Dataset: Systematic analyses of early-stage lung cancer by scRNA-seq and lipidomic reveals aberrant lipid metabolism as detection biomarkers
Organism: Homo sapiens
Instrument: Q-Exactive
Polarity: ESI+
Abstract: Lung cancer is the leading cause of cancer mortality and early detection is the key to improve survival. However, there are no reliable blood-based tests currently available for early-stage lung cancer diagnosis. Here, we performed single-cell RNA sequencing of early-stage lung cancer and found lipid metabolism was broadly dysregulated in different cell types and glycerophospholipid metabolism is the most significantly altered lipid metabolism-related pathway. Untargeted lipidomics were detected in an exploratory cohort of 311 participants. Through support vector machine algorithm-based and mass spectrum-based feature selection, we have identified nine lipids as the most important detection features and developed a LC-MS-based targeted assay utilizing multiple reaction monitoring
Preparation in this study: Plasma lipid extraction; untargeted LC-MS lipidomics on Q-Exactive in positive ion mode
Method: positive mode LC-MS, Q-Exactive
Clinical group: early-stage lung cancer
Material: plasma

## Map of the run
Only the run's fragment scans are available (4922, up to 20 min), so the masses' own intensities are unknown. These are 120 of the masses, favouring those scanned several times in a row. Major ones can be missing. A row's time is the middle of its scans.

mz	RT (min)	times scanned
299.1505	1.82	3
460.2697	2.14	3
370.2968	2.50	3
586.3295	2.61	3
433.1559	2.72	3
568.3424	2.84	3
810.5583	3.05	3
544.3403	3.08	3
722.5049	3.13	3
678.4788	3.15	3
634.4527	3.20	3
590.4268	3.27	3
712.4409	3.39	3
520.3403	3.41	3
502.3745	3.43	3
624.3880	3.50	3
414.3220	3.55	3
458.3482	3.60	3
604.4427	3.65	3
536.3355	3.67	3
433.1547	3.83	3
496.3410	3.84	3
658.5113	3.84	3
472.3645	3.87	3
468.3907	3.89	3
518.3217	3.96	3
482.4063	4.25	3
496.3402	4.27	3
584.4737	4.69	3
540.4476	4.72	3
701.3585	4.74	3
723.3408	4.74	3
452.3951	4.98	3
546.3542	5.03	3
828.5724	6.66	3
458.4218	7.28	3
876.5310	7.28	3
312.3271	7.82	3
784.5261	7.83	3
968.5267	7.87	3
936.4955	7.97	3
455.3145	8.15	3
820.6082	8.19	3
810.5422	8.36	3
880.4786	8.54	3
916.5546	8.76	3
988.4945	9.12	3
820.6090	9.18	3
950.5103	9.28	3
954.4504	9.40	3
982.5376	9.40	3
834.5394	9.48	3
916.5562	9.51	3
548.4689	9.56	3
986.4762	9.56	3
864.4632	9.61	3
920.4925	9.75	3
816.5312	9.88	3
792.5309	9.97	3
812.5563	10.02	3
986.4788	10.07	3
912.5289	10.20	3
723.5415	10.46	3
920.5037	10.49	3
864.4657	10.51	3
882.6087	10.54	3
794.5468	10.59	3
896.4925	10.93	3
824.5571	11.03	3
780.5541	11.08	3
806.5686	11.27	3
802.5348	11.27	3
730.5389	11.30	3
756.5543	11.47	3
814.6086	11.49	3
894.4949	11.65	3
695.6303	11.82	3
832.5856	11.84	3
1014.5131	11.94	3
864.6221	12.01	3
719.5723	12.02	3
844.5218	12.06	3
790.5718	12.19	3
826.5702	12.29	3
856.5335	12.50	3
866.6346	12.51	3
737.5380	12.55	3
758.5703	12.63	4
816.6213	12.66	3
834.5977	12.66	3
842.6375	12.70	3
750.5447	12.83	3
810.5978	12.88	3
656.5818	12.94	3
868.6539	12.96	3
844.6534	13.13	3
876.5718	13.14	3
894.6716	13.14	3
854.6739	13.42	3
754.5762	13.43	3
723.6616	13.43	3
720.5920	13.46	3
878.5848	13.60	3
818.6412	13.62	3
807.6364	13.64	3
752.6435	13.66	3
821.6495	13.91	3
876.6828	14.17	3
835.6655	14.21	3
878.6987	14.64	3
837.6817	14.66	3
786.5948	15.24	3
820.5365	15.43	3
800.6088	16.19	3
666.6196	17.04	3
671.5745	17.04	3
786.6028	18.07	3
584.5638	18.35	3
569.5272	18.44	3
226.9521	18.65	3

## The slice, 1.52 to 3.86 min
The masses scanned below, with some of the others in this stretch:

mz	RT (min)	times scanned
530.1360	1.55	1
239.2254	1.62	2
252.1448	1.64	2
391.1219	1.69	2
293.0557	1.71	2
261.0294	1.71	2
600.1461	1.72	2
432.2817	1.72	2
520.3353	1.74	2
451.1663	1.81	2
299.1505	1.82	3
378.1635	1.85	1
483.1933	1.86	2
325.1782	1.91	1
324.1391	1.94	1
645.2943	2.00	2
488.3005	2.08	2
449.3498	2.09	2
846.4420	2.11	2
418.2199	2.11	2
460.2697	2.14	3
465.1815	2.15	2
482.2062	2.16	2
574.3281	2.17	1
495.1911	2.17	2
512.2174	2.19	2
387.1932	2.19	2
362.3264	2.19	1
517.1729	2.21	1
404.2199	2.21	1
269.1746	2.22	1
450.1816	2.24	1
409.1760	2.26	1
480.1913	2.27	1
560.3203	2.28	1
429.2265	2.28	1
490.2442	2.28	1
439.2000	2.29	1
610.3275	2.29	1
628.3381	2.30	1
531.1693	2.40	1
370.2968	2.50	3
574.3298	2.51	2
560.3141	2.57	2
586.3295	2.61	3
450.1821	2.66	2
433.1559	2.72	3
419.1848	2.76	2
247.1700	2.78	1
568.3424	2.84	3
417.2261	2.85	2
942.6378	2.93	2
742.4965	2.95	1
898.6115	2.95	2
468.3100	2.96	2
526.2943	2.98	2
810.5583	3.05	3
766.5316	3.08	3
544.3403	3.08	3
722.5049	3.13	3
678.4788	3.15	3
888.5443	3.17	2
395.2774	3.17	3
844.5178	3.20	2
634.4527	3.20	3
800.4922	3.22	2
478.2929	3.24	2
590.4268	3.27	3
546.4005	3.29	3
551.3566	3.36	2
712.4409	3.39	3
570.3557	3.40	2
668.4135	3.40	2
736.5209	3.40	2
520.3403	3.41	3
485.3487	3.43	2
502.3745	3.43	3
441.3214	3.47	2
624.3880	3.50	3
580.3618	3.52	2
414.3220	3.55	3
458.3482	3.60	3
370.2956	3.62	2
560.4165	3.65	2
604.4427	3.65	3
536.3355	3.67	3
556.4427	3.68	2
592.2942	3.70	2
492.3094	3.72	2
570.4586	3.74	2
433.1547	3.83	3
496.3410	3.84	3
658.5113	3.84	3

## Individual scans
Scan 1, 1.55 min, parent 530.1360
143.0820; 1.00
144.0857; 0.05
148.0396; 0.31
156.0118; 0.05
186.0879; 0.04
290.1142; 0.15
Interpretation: [M+H]+ of C23H23N5O8S; a weak lead is CCN1CCN(C(=O)NC(C(=O)NC2C(=O)N3C4=C(COC4=O)CSC23)c2ccc(O)cc2)C(=O)C1=O or something close to it.
Fragment ions:
143.0820 C6H11N2O2+
148.0396 C8H6NO2+
156.0118 C6H6NO2S+
186.0879 C7H12N3O3+

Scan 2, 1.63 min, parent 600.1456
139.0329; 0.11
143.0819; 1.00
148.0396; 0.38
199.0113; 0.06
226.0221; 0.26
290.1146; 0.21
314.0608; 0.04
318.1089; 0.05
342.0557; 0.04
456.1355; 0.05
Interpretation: Unknown.

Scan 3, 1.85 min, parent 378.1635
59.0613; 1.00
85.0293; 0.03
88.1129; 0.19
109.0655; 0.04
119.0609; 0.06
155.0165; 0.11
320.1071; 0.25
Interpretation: By mass alone: 88.1129 C5H14N+, 59.0613 C2H7N2+.

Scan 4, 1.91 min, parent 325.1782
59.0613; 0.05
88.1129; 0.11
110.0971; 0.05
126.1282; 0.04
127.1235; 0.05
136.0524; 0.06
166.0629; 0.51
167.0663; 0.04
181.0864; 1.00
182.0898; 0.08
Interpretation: Likely formula C16H24N2O5 ([M+H]+, ion C16H25N2O5+).
Fragment ions:
59.0613 C2H7N2+
88.1129 C5H14N+
110.0971 C7H12N+
126.1282 C8H16N+
127.1235 C7H15N2+
181.0864 C10H13O3+

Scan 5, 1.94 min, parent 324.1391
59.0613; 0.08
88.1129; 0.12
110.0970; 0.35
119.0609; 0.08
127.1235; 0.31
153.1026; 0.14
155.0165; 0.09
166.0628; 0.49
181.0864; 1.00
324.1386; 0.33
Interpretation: [M+H]+ of C15H21N3O3S; probably Gliclazide, Cc1ccc(S(=O)(=O)NC(=O)NN2CC3CCCC3C2)cc1 or a near isomer.
Possible structures for C15H21N3O3S [M+H]+ (probability):
Gliclazide, Cc1ccc(S(=O)(=O)NC(=O)NN2CC3CCCC3C2)cc1: 0.48
something else: 0.52
Fragment ions:
59.0613 C2H7N2+
88.1129 C5H14N+
110.0970 C7H12N+
119.0609 C7H7N2+
127.1235 C7H15N2+
153.1026 C8H13N2O+
155.0165 C7H7O2S+
166.0628 C7H8N3O2+
181.0864 C10H13O3+
324.1386 precursor

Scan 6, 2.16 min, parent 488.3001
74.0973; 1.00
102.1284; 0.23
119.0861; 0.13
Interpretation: By mass alone: 119.0861 C9H11+, 102.1284 C6H16N+, 74.0973 C4H12N+.

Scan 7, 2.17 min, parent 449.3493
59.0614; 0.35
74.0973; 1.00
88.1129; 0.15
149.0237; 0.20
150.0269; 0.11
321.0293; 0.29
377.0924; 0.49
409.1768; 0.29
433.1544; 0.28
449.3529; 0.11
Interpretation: By mass alone: 88.1129 C5H14N+, 74.0973 C4H12N+, 59.0614 C2H7N2+.

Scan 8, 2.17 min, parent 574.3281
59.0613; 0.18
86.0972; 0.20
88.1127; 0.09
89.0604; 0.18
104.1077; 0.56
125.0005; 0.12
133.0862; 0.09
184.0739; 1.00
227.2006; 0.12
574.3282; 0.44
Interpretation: Best ion formula, uncertain: C26H54ClNO8P+. A better scan would help confirm this.
Possible structures for C26H54ClNO8P [M]+ (probability):
CCCCCCCCC(O)C(Cl)CCCCCCCC(=O)OC(CO)CO[P+]([O-])(O)OCC[N+](C)(C)C: 0.12
something else: 0.88
Fragment ions:
86.0972 C5H12N+
88.1127 C5H14N+
89.0604 C4H9O2+
104.1077 C5H14NO+
133.0862 C6H13O3+
227.2006 C14H27O2+
574.3282 precursor

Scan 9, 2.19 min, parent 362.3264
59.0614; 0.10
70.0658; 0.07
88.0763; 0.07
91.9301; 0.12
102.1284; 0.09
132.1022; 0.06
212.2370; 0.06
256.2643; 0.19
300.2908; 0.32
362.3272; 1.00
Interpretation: Likely formula C20H43NO4 ([M+H]+, ion C20H44NO4+).
Possible structures (probability):
CCCCCCCCCCCCN(CCOCCO)CCOCCO as [M+H]+: 0.28
CCCCCCCCCCCC[N+](CCO)(CCO)CCOCCO as [M]+ (in silico): 0.05
something else: 0.67
Fragment ions:
70.0658 C4H8N+
88.0763 C4H10NO+
102.1284 C6H16N+
132.1022 C6H14NO2+
212.2370 C14H30N+
256.2643 C16H34NO+
300.2908 C18H38NO2+ (loss of C2H6O2)
362.3272 precursor

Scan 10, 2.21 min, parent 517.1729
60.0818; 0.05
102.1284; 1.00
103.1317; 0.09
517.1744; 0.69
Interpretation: By mass alone: 102.1284 C6H16N+, 60.0818 C3H10N+.

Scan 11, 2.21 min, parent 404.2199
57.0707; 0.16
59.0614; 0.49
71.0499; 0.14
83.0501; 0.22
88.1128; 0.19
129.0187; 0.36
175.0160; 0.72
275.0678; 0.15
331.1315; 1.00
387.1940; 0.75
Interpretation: Reads as metal adduct ion.

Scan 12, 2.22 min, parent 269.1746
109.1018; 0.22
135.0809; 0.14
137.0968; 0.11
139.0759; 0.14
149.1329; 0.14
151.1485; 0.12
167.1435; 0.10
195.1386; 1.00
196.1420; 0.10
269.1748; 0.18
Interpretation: Likely formula C15H24O4 ([M+H]+, ion C15H25O4+).
Fragment ions:
109.1018 C8H13+
135.0809 C9H11O+
137.0968 C9H13O+
139.0759 C8H11O2+
149.1329 C11H17+
151.1485 C11H19+
167.1435 C11H19O+
195.1386 C12H19O2+ (loss of C3H6O2)
269.1748 precursor

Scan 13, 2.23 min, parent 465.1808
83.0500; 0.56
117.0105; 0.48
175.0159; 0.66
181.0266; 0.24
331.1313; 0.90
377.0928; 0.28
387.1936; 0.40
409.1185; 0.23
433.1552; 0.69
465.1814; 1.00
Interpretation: Best ion formula, uncertain: C20H35O8P2+. Another ion of the same compound would help confirm this.
Fragment ions:
83.0500 C5H7O+
175.0159 C6H8O4P+
181.0266 C5H10O5P+
377.0928 C15H23O7P2+ (loss of C5H12O)
409.1185 C16H27O8P2+ (loss of C4H8)
433.1552 C19H31O7P2+ (loss of CH4O)
465.1814 precursor

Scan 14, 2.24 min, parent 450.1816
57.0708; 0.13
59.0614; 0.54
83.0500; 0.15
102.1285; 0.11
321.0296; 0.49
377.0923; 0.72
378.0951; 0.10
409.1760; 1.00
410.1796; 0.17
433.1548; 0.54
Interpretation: Precursor loses NH3 to 433.1548. By mass alone: 102.1285 C6H16N+, 59.0614 C2H7N2+, 57.0708 C4H9+.

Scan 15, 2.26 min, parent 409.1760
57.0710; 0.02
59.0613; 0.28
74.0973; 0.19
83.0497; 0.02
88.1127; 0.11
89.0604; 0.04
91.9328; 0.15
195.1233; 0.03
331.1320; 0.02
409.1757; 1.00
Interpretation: By mass alone: 89.0604 C4H9O2+, 88.1127 C5H14N+, 74.0973 C4H12N+, 59.0613 C2H7N2+, 57.0710 C4H9+.

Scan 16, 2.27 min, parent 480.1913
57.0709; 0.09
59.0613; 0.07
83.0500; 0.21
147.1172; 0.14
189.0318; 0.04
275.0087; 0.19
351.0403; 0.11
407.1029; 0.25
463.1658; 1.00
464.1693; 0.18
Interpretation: Best ion formula, uncertain: C20H36NO8P2+.
Possible structures for C20H32O8P2 [M+NH4]+ (probability):
COP1(=O)OCC2(CO1)COP(=O)(Oc1ccc(C(C)(C)C)cc1C(C)(C)C)OC2 (in silico): 0.11
something else: 0.89
Fragment ions:
57.0709 C4H9+
83.0500 C5H7O+
147.1172 C11H15+
275.0087 C6H13O8P2+
351.0403 C12H17O8P2+
407.1029 C16H25O8P2+ (loss of C4H11N)
463.1658 C20H33O8P2+ (loss of NH3)

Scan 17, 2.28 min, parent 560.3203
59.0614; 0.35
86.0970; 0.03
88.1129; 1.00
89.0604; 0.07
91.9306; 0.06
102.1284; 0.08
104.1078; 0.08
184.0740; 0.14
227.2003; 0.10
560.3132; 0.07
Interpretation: By mass alone: 104.1078 C5H14NO+, 102.1284 C6H16N+, 89.0604 C4H9O2+, 88.1129 C5H14N+, 59.0614 C2H7N2+.

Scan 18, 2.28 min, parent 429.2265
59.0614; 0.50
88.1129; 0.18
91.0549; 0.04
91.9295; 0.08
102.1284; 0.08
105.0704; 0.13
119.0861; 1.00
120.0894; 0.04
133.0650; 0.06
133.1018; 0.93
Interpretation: Best ion formula, uncertain: C25H33O6+. A better scan would help confirm this.
Fragment ions:
105.0704 C8H9+
119.0861 C9H11+
133.0650 C9H9O+
133.1018 C10H13+

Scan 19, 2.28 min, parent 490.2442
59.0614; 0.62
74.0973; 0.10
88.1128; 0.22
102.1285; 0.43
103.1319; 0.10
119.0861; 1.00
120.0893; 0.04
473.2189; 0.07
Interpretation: By mass alone: 119.0861 C9H11+, 102.1285 C6H16N+, 88.1128 C5H14N+, 74.0973 C4H12N+, 59.0614 C2H7N2+. Formula candidates: C21H36N3O10+, score 0.08.

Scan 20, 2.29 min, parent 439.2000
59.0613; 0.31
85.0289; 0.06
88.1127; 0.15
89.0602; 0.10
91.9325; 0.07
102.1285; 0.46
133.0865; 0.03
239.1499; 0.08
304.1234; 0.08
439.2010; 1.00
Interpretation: By mass alone: 102.1285 C6H16N+, 89.0602 C4H9O2+, 88.1127 C5H14N+, 85.0289 C4H5O2+, 59.0613 C2H7N2+. Often a marker: 89.0602 (polyethylene glycol unit); isomers are possible.

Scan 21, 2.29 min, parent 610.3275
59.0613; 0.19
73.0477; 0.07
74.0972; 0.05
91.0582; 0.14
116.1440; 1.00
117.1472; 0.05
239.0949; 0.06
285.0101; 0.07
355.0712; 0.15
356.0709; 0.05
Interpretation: By mass alone: 116.1440 C7H18N+, 59.0613 C2H7N2+.

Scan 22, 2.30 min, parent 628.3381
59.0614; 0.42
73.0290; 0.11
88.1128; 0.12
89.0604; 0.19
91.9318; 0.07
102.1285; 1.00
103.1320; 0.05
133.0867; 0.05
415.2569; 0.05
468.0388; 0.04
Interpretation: By mass alone: 102.1285 C6H16N+, 89.0604 C4H9O2+, 88.1128 C5H14N+, 73.0290 C3H5O2+, 59.0614 C2H7N2+. Often a marker: 89.0604 (polyethylene glycol unit); isomers are possible.

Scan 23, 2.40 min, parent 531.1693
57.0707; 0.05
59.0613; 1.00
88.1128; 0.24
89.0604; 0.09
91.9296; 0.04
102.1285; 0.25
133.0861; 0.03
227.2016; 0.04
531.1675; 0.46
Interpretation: Best ion formula, uncertain: C22H38KO8P2+. Another ion of the same compound would help confirm this. Some main peaks are unassigned, so the spectrum may be mixed.

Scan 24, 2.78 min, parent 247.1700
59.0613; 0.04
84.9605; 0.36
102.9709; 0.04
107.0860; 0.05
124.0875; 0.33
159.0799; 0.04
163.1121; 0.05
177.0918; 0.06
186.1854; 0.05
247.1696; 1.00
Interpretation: Ion formula C16H23O2+; adduct and structure open. A better scan would help confirm this.

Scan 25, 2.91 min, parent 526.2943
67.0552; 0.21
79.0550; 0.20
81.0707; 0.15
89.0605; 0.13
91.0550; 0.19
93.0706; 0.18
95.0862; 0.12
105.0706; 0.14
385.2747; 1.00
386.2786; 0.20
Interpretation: [M+H]+ of LPE 22:6, C27H44NO7P (rule-based lipid annotation). Double-bond position and branching are not determined.
Fragment ions:
67.0552 C5H7+
79.0550 C6H7+
81.0707 C6H9+
91.0550 C7H7+
93.0706 C7H9+
95.0862 C7H11+
105.0706 C8H9+
385.2747 C25H37O3+

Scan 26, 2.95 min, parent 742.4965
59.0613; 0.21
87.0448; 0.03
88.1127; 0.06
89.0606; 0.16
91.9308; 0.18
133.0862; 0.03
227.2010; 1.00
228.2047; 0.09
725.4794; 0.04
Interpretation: Likely formula C36H68O14 ([M+NH4]+, ion C36H72NO14+).
Fragment ions:
89.0606 C4H9O2+
227.2010 C14H27O2+

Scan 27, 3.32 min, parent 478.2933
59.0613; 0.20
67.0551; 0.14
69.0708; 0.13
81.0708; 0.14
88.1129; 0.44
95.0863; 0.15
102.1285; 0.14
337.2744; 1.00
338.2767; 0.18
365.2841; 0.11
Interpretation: Level 3: LPE 18:2 | C23H44NO7P | [M+H]+. Double-bond position and branching are not determined.
Fragment ions:
67.0551 C5H7+
69.0708 C5H9+
81.0708 C6H9+
88.1129 C5H14N+
95.0863 C7H11+
102.1285 C6H16N+
337.2744 C21H37O3+
365.2841 C19H42O4P+

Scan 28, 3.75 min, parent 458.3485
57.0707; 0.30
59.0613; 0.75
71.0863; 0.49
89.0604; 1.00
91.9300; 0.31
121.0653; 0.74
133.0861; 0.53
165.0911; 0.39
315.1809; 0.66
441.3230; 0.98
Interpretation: [M+NH4]+ of C25H44O6; a weak lead is CCCCCCC(C)(C)c1ccc(OCCOCCOCCOCCOCCO)cc1 or something close to it.
Possible structures for C25H44O6 [M+NH4]+ (probability):
CCCCCCC(C)(C)c1ccc(OCCOCCOCCOCCOCCO)cc1: 0.19
CCCCCCCCCc1ccc(OCCOCCOCCOCCOCCO)cc1: 0.16
something else: 0.65
Fragment ions:
57.0707 C4H9+
71.0863 C5H11+
121.0653 C8H9O+
165.0911 C10H13O2+
315.1809 C16H27O6+
441.3230 C25H45O6+ (loss of NH3)

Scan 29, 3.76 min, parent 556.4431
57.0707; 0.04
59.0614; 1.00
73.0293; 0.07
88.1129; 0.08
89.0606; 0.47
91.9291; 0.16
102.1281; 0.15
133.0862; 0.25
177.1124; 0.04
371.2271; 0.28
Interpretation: Best ion formula, uncertain: C28H62NO9+.

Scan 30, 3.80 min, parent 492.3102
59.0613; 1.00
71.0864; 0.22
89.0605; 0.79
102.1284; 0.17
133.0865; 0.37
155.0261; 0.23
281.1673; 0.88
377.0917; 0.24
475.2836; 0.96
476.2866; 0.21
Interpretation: Best ion formula, uncertain: C25H47ClNO6+.
Possible structures for C25H43ClO6 [M+NH4]+ (probability):
CCCCCCCCCc1ccc(OCCOCCOCCOCCOCCO)c(Cl)c1 (in silico): 0.07
CCCCCCC(C)(C)c1ccc(OCCOCCOCCOCCOCCO)c(Cl)c1 (in silico): 0.05
something else: 0.88
Fragment ions:
71.0864 C5H11+
155.0261 C8H8ClO+
475.2836 C25H44ClO6+ (loss of NH3)

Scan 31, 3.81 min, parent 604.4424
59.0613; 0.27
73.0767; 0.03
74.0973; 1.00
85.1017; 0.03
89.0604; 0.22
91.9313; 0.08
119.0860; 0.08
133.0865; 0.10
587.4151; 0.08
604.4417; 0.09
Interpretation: Best ion formula, uncertain: C32H62NO9+.
Fragment ions:
119.0860 C9H11+
587.4151 C32H59O9+ (loss of NH3)
604.4417 precursor

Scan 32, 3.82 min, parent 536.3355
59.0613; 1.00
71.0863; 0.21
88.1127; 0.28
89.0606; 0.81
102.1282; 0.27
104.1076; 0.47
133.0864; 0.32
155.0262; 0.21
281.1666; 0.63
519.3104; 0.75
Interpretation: Best ion formula, uncertain: C24H52NNaO8P+. Another ion of the same compound would help confirm this.
Fragment ions:
71.0863 C5H11+
88.1127 C5H14N+
89.0606 C4H9O2+
102.1282 C6H16N+
104.1076 C5H14NO+
133.0864 C6H13O3+
519.3104 C24H49NaO8P+ (loss of NH3)

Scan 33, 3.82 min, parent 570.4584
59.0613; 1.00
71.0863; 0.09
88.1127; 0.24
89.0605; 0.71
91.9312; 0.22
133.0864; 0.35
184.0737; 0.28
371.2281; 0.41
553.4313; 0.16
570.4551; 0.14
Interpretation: Best ion formula, uncertain: C29H64NO9+.
Fragment ions:
71.0863 C5H11+
89.0605 C4H9O2+
133.0864 C6H13O3+
371.2281 C16H35O9+
553.4313 C29H61O9+ (loss of NH3)
570.4551 precursor

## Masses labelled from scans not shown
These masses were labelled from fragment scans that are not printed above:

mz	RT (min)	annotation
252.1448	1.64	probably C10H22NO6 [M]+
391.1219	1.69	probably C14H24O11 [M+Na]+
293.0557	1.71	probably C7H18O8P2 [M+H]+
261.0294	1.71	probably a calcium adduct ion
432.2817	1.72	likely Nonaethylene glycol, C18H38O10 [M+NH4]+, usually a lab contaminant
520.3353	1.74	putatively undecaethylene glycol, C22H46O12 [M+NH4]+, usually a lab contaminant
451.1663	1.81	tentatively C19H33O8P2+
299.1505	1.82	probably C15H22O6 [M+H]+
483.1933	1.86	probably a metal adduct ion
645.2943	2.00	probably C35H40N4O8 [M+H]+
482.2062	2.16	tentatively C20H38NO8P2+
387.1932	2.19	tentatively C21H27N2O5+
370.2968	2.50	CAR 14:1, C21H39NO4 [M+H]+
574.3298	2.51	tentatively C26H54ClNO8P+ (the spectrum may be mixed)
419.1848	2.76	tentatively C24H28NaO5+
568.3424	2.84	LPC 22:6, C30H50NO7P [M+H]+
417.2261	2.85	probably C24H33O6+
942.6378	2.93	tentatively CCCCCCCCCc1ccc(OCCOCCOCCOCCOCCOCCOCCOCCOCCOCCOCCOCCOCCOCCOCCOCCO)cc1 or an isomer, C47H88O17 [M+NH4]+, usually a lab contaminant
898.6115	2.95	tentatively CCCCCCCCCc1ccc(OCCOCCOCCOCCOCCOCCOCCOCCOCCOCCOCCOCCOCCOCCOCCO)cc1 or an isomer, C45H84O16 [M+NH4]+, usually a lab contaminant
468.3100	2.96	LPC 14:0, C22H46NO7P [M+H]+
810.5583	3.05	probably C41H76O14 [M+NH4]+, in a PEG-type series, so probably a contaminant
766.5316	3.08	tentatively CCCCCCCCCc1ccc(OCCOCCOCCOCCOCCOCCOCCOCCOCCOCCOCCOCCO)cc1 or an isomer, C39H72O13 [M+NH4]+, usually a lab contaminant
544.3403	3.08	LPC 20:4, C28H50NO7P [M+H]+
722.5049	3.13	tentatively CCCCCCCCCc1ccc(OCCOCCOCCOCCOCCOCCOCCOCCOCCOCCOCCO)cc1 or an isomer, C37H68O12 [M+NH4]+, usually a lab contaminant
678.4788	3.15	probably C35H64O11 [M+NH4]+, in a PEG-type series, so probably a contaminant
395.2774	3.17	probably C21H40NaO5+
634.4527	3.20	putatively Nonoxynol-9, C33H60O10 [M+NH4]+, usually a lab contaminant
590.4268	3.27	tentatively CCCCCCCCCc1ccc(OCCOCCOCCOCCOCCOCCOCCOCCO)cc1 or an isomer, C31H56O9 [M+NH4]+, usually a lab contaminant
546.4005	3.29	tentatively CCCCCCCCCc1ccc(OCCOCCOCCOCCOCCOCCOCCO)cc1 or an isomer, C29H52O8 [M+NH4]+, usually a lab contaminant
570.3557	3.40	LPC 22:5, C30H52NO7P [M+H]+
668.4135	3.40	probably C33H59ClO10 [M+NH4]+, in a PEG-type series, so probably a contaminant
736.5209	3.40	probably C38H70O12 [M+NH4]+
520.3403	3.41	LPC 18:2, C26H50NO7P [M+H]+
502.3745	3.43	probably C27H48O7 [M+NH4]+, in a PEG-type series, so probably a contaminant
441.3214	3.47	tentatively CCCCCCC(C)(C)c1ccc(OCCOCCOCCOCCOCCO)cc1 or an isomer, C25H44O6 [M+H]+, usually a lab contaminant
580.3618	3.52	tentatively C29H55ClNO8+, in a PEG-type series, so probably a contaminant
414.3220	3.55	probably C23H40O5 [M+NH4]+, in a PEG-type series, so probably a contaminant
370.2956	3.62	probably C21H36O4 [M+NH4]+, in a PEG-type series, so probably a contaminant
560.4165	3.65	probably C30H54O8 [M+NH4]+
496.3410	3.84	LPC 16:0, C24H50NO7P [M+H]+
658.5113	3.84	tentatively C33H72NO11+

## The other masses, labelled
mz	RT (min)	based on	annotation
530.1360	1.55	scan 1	tentatively CCN1CCN(C(=O)NC(C(=O)NC2C(=O)N3C4=C(COC4=O)CSC23)c2ccc(O)cc2)C(=O)C1=O or an isomer, C23H23N5O8S [M+H]+
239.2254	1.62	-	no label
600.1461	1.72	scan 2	no label
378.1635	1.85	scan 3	no label
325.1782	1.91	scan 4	probably C16H24N2O5 [M+H]+
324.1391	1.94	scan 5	likely Gliclazide or an isomer, C15H21N3O3S [M+H]+
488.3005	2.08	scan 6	no label
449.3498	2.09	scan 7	no label
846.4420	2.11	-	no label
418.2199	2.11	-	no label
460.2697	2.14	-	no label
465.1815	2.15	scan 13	tentatively C20H35O8P2+
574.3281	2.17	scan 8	tentatively C26H54ClNO8P+
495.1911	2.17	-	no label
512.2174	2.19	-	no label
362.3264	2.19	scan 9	probably C20H43NO4 [M+H]+
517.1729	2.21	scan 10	no label
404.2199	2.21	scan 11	probably a metal adduct ion
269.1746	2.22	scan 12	probably C15H24O4 [M+H]+
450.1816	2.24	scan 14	no label
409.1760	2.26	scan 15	no label
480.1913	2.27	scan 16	tentatively C20H36NO8P2+
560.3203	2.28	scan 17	no label
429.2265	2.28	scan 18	tentatively C25H33O6+
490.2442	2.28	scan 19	no label
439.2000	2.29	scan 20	no label
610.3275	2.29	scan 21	no label
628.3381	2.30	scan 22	no label
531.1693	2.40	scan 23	tentatively C22H38KO8P2+ (the spectrum may be mixed)
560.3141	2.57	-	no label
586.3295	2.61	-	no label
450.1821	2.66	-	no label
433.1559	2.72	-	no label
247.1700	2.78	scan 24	probably C16H23O2+
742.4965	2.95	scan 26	probably C36H68O14 [M+NH4]+
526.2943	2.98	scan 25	LPE 22:6, C27H44NO7P [M+H]+
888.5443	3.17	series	likely an ethoxylated polymer, in a series 44.026 Da apart in neutral mass
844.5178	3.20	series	likely an ethoxylated polymer, in a series 44.026 Da apart in neutral mass
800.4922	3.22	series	likely an ethoxylated polymer, in a series 44.026 Da apart in neutral mass
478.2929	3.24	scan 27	LPE 18:2, C23H44NO7P [M+H]+
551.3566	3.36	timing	probably [M+Na]+ of the molecule that gives 546.4005 (tentatively CCCCCCCCCc1ccc(OCCOCCOCCOCCOCCOCCOCCO)cc1 or an isomer), usually a lab contaminant
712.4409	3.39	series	likely an ethoxylated polymer, in a series 44.026 Da apart in neutral mass
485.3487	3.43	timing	probably [M+H]+ of the molecule that gives 502.3745 (C27H48O7), in a PEG-type series, so probably a contaminant
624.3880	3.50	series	likely an ethoxylated polymer, in a series 44.026 Da apart in neutral mass
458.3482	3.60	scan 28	tentatively CCCCCCC(C)(C)c1ccc(OCCOCCOCCOCCOCCO)cc1 or an isomer, C25H44O6 [M+NH4]+, usually a lab contaminant
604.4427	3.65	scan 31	tentatively C32H62NO9+
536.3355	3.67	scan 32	tentatively C24H52NNaO8P+, in a PEG-type series, so probably a contaminant
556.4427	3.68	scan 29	tentatively C28H62NO9+, in a PEG-type series, so probably a contaminant
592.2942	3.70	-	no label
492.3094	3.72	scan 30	tentatively C25H47ClNO6+, in a PEG-type series, so probably a contaminant
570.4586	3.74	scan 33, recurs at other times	tentatively C29H64NO9+ (perhaps background, or a peak's tail)
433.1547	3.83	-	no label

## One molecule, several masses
- At 3.29 min, 2 masses probably come from one molecule, tentatively CCCCCCCCCc1ccc(OCCOCCOCCOCCOCCOCCOCCO)cc1 or an isomer (C29H52O8), usually a lab contaminant: 546.4005 [M+NH4]+ and 551.3566 [M+Na]+.
- At 3.43 min, 2 masses probably come from one molecule, C27H48O7, in a PEG-type series, so probably a contaminant: 502.3745 [M+NH4]+ and 485.3487 [M+H]+.